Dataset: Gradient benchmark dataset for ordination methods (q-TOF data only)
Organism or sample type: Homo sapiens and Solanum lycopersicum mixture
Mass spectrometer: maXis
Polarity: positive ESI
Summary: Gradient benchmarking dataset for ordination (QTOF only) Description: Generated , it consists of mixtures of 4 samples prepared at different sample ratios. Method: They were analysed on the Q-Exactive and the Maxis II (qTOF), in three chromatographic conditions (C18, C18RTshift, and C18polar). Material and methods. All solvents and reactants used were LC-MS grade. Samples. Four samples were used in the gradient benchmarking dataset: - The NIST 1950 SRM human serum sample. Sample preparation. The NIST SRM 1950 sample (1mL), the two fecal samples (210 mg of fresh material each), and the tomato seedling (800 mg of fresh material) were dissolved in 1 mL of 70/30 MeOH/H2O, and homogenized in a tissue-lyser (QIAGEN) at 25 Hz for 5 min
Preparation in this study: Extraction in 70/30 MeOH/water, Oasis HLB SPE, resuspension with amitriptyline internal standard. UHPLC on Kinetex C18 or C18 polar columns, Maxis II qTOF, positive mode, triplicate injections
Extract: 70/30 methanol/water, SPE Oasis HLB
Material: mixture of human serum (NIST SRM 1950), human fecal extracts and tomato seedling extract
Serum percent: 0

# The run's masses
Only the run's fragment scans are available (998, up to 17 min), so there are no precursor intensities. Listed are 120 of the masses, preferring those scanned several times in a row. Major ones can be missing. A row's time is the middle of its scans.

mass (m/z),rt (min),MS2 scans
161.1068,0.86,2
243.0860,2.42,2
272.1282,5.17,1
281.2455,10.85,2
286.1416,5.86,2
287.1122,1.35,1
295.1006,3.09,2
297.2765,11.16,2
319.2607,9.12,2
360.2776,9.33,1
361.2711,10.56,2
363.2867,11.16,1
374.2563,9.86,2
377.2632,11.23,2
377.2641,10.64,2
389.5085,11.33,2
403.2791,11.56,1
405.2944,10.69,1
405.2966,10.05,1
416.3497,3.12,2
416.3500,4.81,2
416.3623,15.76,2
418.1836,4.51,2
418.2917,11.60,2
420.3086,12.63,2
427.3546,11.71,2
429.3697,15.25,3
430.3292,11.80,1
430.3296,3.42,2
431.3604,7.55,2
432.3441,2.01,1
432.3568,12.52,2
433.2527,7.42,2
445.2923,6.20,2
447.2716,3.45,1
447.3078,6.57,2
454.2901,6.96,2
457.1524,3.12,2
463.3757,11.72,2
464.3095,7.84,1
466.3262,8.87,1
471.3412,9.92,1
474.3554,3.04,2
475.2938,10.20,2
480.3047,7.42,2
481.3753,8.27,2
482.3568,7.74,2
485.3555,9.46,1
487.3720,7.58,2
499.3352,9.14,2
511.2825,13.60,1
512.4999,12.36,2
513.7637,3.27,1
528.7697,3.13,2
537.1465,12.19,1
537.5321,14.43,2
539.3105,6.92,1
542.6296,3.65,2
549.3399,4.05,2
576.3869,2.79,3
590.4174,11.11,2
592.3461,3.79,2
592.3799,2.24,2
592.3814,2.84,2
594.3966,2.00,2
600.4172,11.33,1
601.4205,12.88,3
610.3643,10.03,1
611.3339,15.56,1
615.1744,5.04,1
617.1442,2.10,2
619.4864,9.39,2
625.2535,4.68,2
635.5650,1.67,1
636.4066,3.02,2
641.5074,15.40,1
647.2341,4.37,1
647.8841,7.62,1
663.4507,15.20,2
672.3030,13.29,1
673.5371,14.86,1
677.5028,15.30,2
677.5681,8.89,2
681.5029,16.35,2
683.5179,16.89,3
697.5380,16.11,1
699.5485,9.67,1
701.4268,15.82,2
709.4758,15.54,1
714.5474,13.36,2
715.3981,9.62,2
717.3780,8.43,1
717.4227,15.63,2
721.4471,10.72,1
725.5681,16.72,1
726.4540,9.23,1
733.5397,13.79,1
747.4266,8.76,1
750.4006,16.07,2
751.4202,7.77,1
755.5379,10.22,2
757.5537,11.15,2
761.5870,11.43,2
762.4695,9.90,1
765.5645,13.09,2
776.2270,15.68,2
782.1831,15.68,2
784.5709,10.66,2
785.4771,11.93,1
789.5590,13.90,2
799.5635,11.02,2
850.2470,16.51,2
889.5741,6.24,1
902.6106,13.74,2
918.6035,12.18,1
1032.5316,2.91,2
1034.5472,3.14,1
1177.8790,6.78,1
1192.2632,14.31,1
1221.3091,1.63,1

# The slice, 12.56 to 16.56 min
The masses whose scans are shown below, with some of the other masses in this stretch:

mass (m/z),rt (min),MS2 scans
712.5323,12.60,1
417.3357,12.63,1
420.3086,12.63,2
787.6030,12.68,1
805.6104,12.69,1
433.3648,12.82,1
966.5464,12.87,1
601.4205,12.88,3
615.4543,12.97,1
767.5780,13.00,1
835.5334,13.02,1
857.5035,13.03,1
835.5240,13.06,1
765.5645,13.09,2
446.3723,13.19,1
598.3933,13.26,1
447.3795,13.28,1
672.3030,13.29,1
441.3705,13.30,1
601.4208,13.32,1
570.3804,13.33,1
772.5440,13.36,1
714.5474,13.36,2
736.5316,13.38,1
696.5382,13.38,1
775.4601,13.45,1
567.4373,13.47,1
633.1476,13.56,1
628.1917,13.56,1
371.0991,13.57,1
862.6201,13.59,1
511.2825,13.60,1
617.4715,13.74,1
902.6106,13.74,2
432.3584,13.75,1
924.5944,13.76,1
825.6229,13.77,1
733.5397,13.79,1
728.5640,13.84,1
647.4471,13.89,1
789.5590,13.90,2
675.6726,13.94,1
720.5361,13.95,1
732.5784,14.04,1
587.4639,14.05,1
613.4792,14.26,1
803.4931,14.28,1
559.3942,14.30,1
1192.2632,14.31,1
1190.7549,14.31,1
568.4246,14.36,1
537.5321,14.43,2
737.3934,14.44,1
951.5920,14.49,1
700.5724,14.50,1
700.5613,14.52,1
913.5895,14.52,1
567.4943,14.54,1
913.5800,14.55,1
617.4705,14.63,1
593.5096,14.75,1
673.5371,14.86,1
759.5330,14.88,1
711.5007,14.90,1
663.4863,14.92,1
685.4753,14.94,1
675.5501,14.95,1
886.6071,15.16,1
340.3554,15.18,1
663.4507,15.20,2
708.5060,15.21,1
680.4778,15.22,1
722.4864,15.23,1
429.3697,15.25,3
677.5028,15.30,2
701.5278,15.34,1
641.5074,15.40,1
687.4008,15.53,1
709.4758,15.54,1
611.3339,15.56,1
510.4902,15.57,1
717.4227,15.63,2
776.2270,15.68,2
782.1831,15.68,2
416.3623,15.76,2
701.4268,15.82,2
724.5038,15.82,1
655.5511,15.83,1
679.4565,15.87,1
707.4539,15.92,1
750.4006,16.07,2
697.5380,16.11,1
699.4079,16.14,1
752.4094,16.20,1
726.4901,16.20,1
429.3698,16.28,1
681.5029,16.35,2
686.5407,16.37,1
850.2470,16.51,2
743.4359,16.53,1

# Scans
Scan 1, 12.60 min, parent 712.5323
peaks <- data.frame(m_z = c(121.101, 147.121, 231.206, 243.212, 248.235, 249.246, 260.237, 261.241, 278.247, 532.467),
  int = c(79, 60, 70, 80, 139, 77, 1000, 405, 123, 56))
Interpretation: A weak lead: HexCer 34:3;O3, C40H73NO9, [M+H]+. Estimated probability 0.90.
Peak assignments:
278.247 C18H32NO+
260.237 C18H30N+
121.101 C9H13+

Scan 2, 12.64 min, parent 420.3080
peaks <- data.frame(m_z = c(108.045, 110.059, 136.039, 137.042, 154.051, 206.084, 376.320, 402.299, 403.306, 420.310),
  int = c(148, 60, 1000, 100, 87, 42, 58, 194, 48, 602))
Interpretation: Ion C25H42NO4+, likely [M+H]+ of C25H41NO4; structure open. A better scan would help confirm this. Estimated probability 0.78.
Peak assignments:
420.310 precursor
402.299 C25H40NO3+
376.320 C24H42NO2+
154.051 C7H8NO3+
136.039 C7H6NO2+

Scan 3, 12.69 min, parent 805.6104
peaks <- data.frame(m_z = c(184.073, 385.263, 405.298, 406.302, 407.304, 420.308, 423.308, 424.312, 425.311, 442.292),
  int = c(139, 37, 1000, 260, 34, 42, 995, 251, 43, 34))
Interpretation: Best ion formula, uncertain: C46H86NaO9+. This ion alone may not settle the call. Estimated probability 0.68.

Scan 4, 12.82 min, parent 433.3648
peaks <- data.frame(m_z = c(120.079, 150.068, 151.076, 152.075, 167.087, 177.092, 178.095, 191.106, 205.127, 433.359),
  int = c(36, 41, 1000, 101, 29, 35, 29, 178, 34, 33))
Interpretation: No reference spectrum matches. Ranked ion formulas (unconfirmed): C28H49O3+, score 0.70. Top candidate: [M+H]+ of C28H48O3. Assuming C28H49O3+: peaks explained: 191.106 C12H15O2+, 151.076 C9H11O2+.

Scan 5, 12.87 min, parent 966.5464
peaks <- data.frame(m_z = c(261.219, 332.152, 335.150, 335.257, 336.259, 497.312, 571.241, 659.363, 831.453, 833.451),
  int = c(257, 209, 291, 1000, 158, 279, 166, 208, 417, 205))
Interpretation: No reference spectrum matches. Formula: undetermined.

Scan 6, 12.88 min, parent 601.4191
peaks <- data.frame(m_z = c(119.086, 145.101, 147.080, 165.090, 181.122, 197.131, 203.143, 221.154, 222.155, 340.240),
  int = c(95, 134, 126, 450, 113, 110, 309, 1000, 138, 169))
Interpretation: Best ion formula, uncertain: C40H57O4+. Estimated probability 0.79.
Peak assignments:
340.240 C23H32O2+•
221.154 C14H21O2+
203.143 C14H19O+
181.122 C11H17O2+
165.090 C10H13O2+
147.080 C10H11O+
145.101 C11H13+
119.086 C9H11+

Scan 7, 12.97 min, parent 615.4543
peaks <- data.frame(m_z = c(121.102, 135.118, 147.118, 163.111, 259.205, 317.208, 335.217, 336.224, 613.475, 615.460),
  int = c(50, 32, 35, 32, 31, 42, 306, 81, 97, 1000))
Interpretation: Best ion formula, uncertain: C36H64NaO6+.

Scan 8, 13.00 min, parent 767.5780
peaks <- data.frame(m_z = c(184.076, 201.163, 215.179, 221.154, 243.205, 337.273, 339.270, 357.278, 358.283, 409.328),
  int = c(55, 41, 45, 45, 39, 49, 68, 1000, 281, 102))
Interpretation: Ion C48H79O7+, likely [M+H]+ of C48H78O7; structure open. Estimated probability 0.88. Likely class: Steroids and steroid derivatives.
Peak assignments:
357.278 C24H37O2+
337.273 C21H37O3+
221.154 C14H21O2+
215.179 C16H23+
201.163 C15H21+
Structure candidates for C48H78O7 [M+H]+, most likely first:
CC(CCC(=O)OC1CCC2(C)C(C1)CC(O)C1C2CCC2(C)C(C(C)CCC(=O)O)CCC12)C1CCC2C3C(O)CC4CC(O)CCC4(C)C3CCC12C, p=0.12
CC(CCC(=O)OC1CCC2(C)C(CCC3C2CC(O)C2(C)C(C(C)CCC(=O)O)CCC32)C1)C1CCC2C3CCC4CC(O)CCC4(C)C3CC(O)C12C, p=0.08
CC(CCC(=O)O)C1CCC2C3C(O)CC4CC(OC(=O)CCC(C)C5CCC6C7CCC8CC(O)CCC8(C)C7CC(O)C56C)CCC4(C)C3CCC12C, p=0.03
CC(CCC(=O)OC1CCC2(C)C(C1)CC(O)C1C2CCC2(C)C(C(C)CCC(=O)O)CCC12)C1CCC2C3CC(O)C4CC(O)CCC4(C)C3CCC12C, p=0.03
CC(CCC(=O)OC1CC2CC(O)CCC2(C)C2CCC3(C)C(C(C)CCC(=O)O)CCC3C12)C1CCC2C3C(O)CC4CC(O)CCC4(C)C3CCC12C, p=0.03
other, p=0.71

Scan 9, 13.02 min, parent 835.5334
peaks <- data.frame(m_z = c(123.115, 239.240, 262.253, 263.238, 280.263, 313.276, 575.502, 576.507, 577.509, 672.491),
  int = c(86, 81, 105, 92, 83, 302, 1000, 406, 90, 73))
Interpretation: A weak lead: PI 34:2, C43H79O13P, [M+H]+. Estimated probability 0.65.
Peak assignments:
575.502 C37H67O4+

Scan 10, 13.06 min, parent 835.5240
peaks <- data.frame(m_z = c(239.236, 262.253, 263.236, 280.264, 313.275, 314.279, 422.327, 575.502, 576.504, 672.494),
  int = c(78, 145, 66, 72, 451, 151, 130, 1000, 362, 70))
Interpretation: A weak lead: PI 34:2, C43H79O13P, [M+H]+. Estimated probability 0.65.
Peak assignments:
575.502 C37H67O4+
313.275 C19H37O3+
263.236 C18H31O+
239.236 C16H31O+

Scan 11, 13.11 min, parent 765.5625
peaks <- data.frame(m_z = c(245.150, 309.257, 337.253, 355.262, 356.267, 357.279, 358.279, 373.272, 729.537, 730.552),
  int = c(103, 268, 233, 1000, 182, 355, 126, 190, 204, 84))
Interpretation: Best ion formula, uncertain: C48H77O7+. Estimated probability 0.51.
Peak assignments:
373.272 C24H37O3+
357.279 C24H37O2+
355.262 C24H35O2+
337.253 C24H33O+
309.257 C23H33+
Structure candidates for C48H76O7 [M+H]+, most likely first:
CC(CCC(=O)OC1CCC2(C)C(CCC3C2CC(O)C2(C)C(C(C)CCC(=O)O)CCC32)C1)C1CCC2C3CCC4CC(O)CCC4(C)C3CC(=O)C12C, p=0.16
other, p=0.84

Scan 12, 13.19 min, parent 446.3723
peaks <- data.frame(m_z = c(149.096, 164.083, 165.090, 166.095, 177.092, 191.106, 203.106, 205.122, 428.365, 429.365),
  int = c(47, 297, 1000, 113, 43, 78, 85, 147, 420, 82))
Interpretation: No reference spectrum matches. Ranked ion formulas (unconfirmed): C25H53NO3P+, score 0.32; C27H48N3O2+, score 0.27. Precursor loses H2O to 428.365.

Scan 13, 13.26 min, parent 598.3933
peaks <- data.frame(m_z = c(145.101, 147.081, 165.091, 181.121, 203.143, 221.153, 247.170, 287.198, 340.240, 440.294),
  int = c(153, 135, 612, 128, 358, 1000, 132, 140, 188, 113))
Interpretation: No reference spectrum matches. Formula: undetermined. By mass alone: 145.101 C11H13+.

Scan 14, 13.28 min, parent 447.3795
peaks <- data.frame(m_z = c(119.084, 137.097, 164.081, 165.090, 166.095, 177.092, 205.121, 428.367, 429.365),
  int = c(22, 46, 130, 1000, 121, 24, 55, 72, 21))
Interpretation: Best ion formula, uncertain: C29H51O3+. This ion alone may not settle the call. Estimated probability 0.57.
Peak assignments:
205.121 C13H17O2+
165.090 C10H13O2+

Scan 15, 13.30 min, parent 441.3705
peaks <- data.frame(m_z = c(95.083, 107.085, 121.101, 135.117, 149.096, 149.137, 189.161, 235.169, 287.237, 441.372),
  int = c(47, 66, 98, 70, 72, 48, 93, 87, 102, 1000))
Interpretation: [M+H]+ of C30H48O2; a weak lead is 11-oxo-alpha-amyrin, CC1CCC2(C)CCC3(C)C(=CC(=O)C4C5(C)CCC(O)C(C)(C)C5CCC43C)C2C1C or something close to it.

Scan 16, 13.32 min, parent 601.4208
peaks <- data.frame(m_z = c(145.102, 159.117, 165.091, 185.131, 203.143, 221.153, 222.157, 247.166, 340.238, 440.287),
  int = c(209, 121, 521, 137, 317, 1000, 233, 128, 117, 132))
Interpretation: Best ion formula, uncertain: C40H57O4+. Estimated probability 0.79.
Peak assignments:
340.238 C23H32O2+•
221.153 C14H21O2+
203.143 C14H19O+
165.091 C10H13O2+
159.117 C12H15+
145.102 C11H13+

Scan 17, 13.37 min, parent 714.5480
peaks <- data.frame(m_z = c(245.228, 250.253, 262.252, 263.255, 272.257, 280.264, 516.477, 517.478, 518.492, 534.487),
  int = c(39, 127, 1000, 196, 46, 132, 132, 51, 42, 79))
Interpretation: Ion C40H76NO9+, likely [M+H]+ of C40H75NO9; structure open. Estimated probability 0.99. Likely class: Sphingolipids.
Peak assignments:
534.487 C34H64NO3+
518.492 C34H64NO2+
516.477 C34H62NO2+
280.264 C18H34NO+
272.257 C16H34NO2+
262.252 C18H32N+
250.253 C17H32N+

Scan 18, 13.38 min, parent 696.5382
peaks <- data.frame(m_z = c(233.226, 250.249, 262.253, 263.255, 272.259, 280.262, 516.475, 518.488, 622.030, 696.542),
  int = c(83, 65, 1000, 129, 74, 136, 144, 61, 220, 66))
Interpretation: A weak lead: HexCer 34:3;O2, C40H73NO8, [M+H]+. A better scan would help confirm this. Estimated probability 0.60.
Peak assignments:
696.542 precursor
516.475 C34H62NO2+
280.262 C18H34NO+
272.259 C16H34NO2+
262.253 C18H32N+
233.226 C17H29+

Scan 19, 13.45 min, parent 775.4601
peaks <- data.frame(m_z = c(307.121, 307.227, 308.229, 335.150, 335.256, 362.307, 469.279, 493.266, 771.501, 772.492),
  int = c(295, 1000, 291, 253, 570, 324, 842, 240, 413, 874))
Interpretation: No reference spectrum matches. Formula: undetermined.

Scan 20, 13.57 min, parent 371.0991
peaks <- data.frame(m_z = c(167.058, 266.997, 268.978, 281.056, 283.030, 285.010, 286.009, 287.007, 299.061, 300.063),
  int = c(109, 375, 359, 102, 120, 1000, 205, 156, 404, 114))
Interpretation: Likely siloxane background ion. Estimated probability 0.95.

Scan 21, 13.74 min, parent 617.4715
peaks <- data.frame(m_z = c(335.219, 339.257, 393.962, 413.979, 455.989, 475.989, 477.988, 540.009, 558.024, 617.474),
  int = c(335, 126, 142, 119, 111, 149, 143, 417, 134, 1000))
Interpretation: Best ion formula, uncertain: C36H66NaO6+. A better scan would help confirm this. Much of the strong signal is not assigned to this ion.

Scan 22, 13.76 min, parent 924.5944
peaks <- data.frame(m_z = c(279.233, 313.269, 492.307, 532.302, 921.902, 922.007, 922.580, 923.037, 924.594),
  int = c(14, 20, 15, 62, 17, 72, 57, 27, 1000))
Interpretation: Best ion formula, uncertain: C50H87NO12P+. A better scan would help confirm this.

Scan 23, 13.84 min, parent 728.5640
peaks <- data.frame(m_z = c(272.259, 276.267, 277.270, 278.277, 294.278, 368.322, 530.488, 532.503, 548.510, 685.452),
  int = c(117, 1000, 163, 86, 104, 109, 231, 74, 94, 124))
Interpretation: Probably HexCer 35:2;O3, C41H77NO9, as [M+H]+. A better scan would help confirm this. Estimated probability 0.71.
Peak assignments:
294.278 C19H36NO+
276.267 C19H34N+

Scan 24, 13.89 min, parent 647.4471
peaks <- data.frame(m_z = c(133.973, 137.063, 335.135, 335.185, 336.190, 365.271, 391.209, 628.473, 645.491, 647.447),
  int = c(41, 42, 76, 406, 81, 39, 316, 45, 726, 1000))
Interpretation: Best ion formula, uncertain: C36H64NaO8+. A better scan would help confirm this.

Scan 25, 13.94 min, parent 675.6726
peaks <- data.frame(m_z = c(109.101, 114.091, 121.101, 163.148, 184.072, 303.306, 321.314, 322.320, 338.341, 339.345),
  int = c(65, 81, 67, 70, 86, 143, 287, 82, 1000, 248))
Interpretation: A weak lead: FA 22:1 amide, C22H43NO, [2M+H]+. This ion alone may not settle the call. Estimated probability 0.53.
Peak assignments:
338.341 C22H44NO+
321.314 C22H41O+
163.148 C12H19+
121.101 C9H13+
114.091 C6H12NO+
109.101 C8H13+

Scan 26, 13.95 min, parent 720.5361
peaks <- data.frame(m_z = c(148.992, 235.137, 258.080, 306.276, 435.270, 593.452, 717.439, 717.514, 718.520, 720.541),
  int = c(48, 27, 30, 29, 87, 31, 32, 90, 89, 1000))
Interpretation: The ion is C40H75NNaO8+. This ion alone may not settle the call.

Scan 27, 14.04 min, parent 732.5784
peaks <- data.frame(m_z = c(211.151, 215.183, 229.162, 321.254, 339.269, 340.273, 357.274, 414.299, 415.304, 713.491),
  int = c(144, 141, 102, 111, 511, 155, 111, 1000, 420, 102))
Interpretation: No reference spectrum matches. Formula: undetermined.

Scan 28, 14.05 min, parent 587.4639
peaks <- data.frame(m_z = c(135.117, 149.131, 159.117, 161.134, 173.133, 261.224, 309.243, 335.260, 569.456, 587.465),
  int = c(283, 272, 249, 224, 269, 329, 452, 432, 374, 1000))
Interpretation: Best ion formula, uncertain: C37H63O5+.
Peak assignments:
587.465 precursor
569.456 C37H61O4+
309.243 C19H33O3+
173.133 C13H17+
159.117 C12H15+
149.131 C11H17+
135.117 C10H15+

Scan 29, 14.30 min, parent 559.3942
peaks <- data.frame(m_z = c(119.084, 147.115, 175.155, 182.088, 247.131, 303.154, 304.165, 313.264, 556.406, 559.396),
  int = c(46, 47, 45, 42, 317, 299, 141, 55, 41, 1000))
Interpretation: Best ion formula, uncertain: C32H56NaO6+.

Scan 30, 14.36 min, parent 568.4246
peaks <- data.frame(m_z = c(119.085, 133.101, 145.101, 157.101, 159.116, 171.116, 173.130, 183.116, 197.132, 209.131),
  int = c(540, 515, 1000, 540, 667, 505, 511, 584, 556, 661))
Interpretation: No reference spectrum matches. Formula: undetermined. By mass alone: 171.116 C13H15+, 159.116 C12H15+, 157.101 C12H13+, 145.101 C11H13+, 133.101 C10H13+, 119.085 C9H11+.

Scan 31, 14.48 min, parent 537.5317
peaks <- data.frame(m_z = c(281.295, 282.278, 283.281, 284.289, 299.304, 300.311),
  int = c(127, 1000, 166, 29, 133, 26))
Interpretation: [M+H]+ of C34H68N2O2; a weak lead is N-[2-(hexadecanoylamino)ethyl]hexadecanamide, CCCCCCCCCCCCCCCC(=O)NCCNC(=O)CCCCCCCCCCCCCCC or something close to it. Estimated probability 0.51. Likely class: Fatty Acyls.
Peak assignments:
299.304 C18H39N2O+
282.278 C18H36NO+
281.295 C18H37N2+
Structure candidates for C34H68N2O2 [M+H]+, most likely first:
N-[2-(hexadecanoylamino)ethyl]hexadecanamide, CCCCCCCCCCCCCCCC(=O)NCCNC(=O)CCCCCCCCCCCCCCC, p=0.40
other, p=0.60

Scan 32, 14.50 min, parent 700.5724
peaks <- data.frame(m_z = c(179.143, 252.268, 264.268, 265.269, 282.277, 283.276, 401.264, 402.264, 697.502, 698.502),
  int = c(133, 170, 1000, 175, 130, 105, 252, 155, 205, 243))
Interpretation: Ion C40H78NO8+, likely [M+H]+ of C40H77NO8; structure open. Estimated probability 0.91.
Peak assignments:
264.268 C18H34N+
252.268 C17H34N+
179.143 C12H19O+

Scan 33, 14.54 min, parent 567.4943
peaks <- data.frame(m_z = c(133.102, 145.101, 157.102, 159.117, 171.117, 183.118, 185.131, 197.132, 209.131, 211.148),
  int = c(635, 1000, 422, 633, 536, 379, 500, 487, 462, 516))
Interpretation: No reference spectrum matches. Formula: undetermined. By mass alone: 171.117 C13H15+, 159.117 C12H15+, 145.101 C11H13+, 133.102 C10H13+.

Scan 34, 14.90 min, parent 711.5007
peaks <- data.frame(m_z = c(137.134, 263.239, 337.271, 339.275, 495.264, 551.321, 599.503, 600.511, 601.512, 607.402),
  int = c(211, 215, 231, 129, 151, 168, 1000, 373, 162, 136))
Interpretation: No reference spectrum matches. Formula: undetermined.

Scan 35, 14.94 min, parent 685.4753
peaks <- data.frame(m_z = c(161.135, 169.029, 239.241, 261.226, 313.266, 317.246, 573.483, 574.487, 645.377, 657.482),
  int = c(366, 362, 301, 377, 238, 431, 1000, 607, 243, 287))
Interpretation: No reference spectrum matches. Formula: undetermined. Precursor loses CO to 657.482.

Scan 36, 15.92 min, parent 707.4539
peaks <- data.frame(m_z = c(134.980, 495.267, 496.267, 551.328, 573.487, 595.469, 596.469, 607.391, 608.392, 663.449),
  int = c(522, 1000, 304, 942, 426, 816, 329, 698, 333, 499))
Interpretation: Best ion formula, uncertain: C38H69NaO8P+. Much of the strong signal is not assigned to this ion.

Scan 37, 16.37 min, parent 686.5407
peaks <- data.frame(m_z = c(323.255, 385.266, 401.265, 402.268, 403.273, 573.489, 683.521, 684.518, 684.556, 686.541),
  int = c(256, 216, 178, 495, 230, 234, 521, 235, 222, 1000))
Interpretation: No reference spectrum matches. Formula: undetermined.

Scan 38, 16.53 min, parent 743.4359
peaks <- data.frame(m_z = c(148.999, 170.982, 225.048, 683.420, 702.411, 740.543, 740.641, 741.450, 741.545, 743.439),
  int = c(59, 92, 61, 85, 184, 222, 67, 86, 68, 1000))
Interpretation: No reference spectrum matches. Formula: undetermined. Precursor loses C2H4O2 to 683.420.

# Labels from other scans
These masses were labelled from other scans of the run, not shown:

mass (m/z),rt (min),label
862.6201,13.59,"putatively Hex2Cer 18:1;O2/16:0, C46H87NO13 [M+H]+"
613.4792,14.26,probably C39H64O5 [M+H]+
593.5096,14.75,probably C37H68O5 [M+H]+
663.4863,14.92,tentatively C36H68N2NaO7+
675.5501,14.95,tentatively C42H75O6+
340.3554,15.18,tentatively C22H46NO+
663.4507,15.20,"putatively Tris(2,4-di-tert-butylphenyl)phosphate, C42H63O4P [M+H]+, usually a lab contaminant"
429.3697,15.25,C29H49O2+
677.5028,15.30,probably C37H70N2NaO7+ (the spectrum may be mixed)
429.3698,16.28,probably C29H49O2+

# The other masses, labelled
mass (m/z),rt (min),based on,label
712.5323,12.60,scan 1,"tentatively HexCer 34:3;O3, C40H73NO9 [M+H]+"
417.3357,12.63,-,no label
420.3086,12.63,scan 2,probably C25H41NO4 [M+H]+
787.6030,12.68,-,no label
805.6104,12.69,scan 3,tentatively C46H86NaO9+
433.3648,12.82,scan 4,no label
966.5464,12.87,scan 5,no label
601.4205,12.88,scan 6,tentatively C40H57O4+
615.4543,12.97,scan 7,tentatively C36H64NaO6+
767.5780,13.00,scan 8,probably C48H78O7 [M+H]+
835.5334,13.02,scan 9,"tentatively PI 34:2, C43H79O13P [M+H]+"
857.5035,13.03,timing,probably [M+Na]+ of the molecule that gives 835.5240 (tentatively PI 34:2)
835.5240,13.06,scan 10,"tentatively PI 34:2, C43H79O13P [M+H]+"
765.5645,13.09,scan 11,tentatively C48H77O7+
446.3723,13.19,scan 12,no label
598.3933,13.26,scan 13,no label
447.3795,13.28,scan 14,tentatively C29H51O3+
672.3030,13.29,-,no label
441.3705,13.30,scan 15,"tentatively 11-oxo-alpha-amyrin or an isomer, C30H48O2 [M+H]+"
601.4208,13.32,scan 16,tentatively C40H57O4+
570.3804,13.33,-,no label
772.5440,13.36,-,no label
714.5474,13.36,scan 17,probably C40H75NO9 [M+H]+
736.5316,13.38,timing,probably [M+Na]+ of the molecule that gives 714.5474 (C40H75NO9)
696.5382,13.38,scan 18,"tentatively HexCer 34:3;O2, C40H73NO8 [M+H]+"
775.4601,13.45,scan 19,no label
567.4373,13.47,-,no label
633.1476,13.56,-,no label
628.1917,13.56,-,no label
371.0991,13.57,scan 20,probably a siloxane background ion
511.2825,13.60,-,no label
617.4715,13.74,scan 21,tentatively C36H66NaO6+ (the spectrum may be mixed)
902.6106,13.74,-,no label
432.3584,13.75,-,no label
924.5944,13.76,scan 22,tentatively C50H87NO12P+
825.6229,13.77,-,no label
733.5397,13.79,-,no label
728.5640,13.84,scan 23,"likely HexCer 35:2;O3, C41H77NO9 [M+H]+"
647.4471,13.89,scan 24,tentatively C36H64NaO8+
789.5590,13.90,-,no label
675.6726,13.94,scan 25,"tentatively FA 22:1 amide, C22H43NO [2M+H]+, usually a lab contaminant"
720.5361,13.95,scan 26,probably C40H75NNaO8+
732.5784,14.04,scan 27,no label
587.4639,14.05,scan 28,tentatively C37H63O5+
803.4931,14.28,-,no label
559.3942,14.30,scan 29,tentatively C32H56NaO6+
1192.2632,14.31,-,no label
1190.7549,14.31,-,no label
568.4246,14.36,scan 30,no label
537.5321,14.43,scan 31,"tentatively N-[2-(hexadecanoylamino)ethyl]hexadecanamide or an isomer, C34H68N2O2 [M+H]+, usually a lab contaminant"
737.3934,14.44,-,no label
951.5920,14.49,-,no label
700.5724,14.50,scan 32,probably C40H77NO8 [M+H]+
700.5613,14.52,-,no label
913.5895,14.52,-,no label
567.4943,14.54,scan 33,no label
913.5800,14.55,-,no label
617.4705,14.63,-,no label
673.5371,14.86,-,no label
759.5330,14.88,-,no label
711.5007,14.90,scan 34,no label
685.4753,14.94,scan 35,no label
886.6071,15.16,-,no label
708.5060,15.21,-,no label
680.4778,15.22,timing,"probably [M+NH4]+ of the molecule that gives 663.4507 (putatively Tris(2,4-di-tert-butylphenyl)phosphate), usually a lab contaminant"
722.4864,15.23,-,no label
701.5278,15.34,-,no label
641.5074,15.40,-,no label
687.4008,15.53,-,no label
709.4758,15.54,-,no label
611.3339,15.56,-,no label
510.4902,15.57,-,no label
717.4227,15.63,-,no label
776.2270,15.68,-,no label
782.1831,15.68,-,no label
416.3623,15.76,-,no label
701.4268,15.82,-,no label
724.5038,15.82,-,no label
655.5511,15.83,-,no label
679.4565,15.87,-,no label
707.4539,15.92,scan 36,tentatively C38H69NaO8P+ (the spectrum may be mixed)
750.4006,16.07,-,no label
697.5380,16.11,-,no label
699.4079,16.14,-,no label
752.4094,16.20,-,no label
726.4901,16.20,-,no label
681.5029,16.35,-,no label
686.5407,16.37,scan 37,no label
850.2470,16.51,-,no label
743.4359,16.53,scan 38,no label

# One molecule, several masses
- At 13.06 min, 2 masses probably come from one molecule, tentatively PI 34:2 (C43H79O13P): 835.5240 [M+H]+ and 857.5035 [M+Na]+.
- At 13.36 min, 2 masses probably come from one molecule, C40H75NO9: 714.5474 [M+H]+ and 736.5316 [M+Na]+.
- At 15.20 min, 2 masses probably come from one molecule, putatively Tris(2,4-di-tert-butylphenyl)phosphate (C42H63O4P), usually a lab contaminant: 663.4507 [M+H]+ and 680.4778 [M+NH4]+.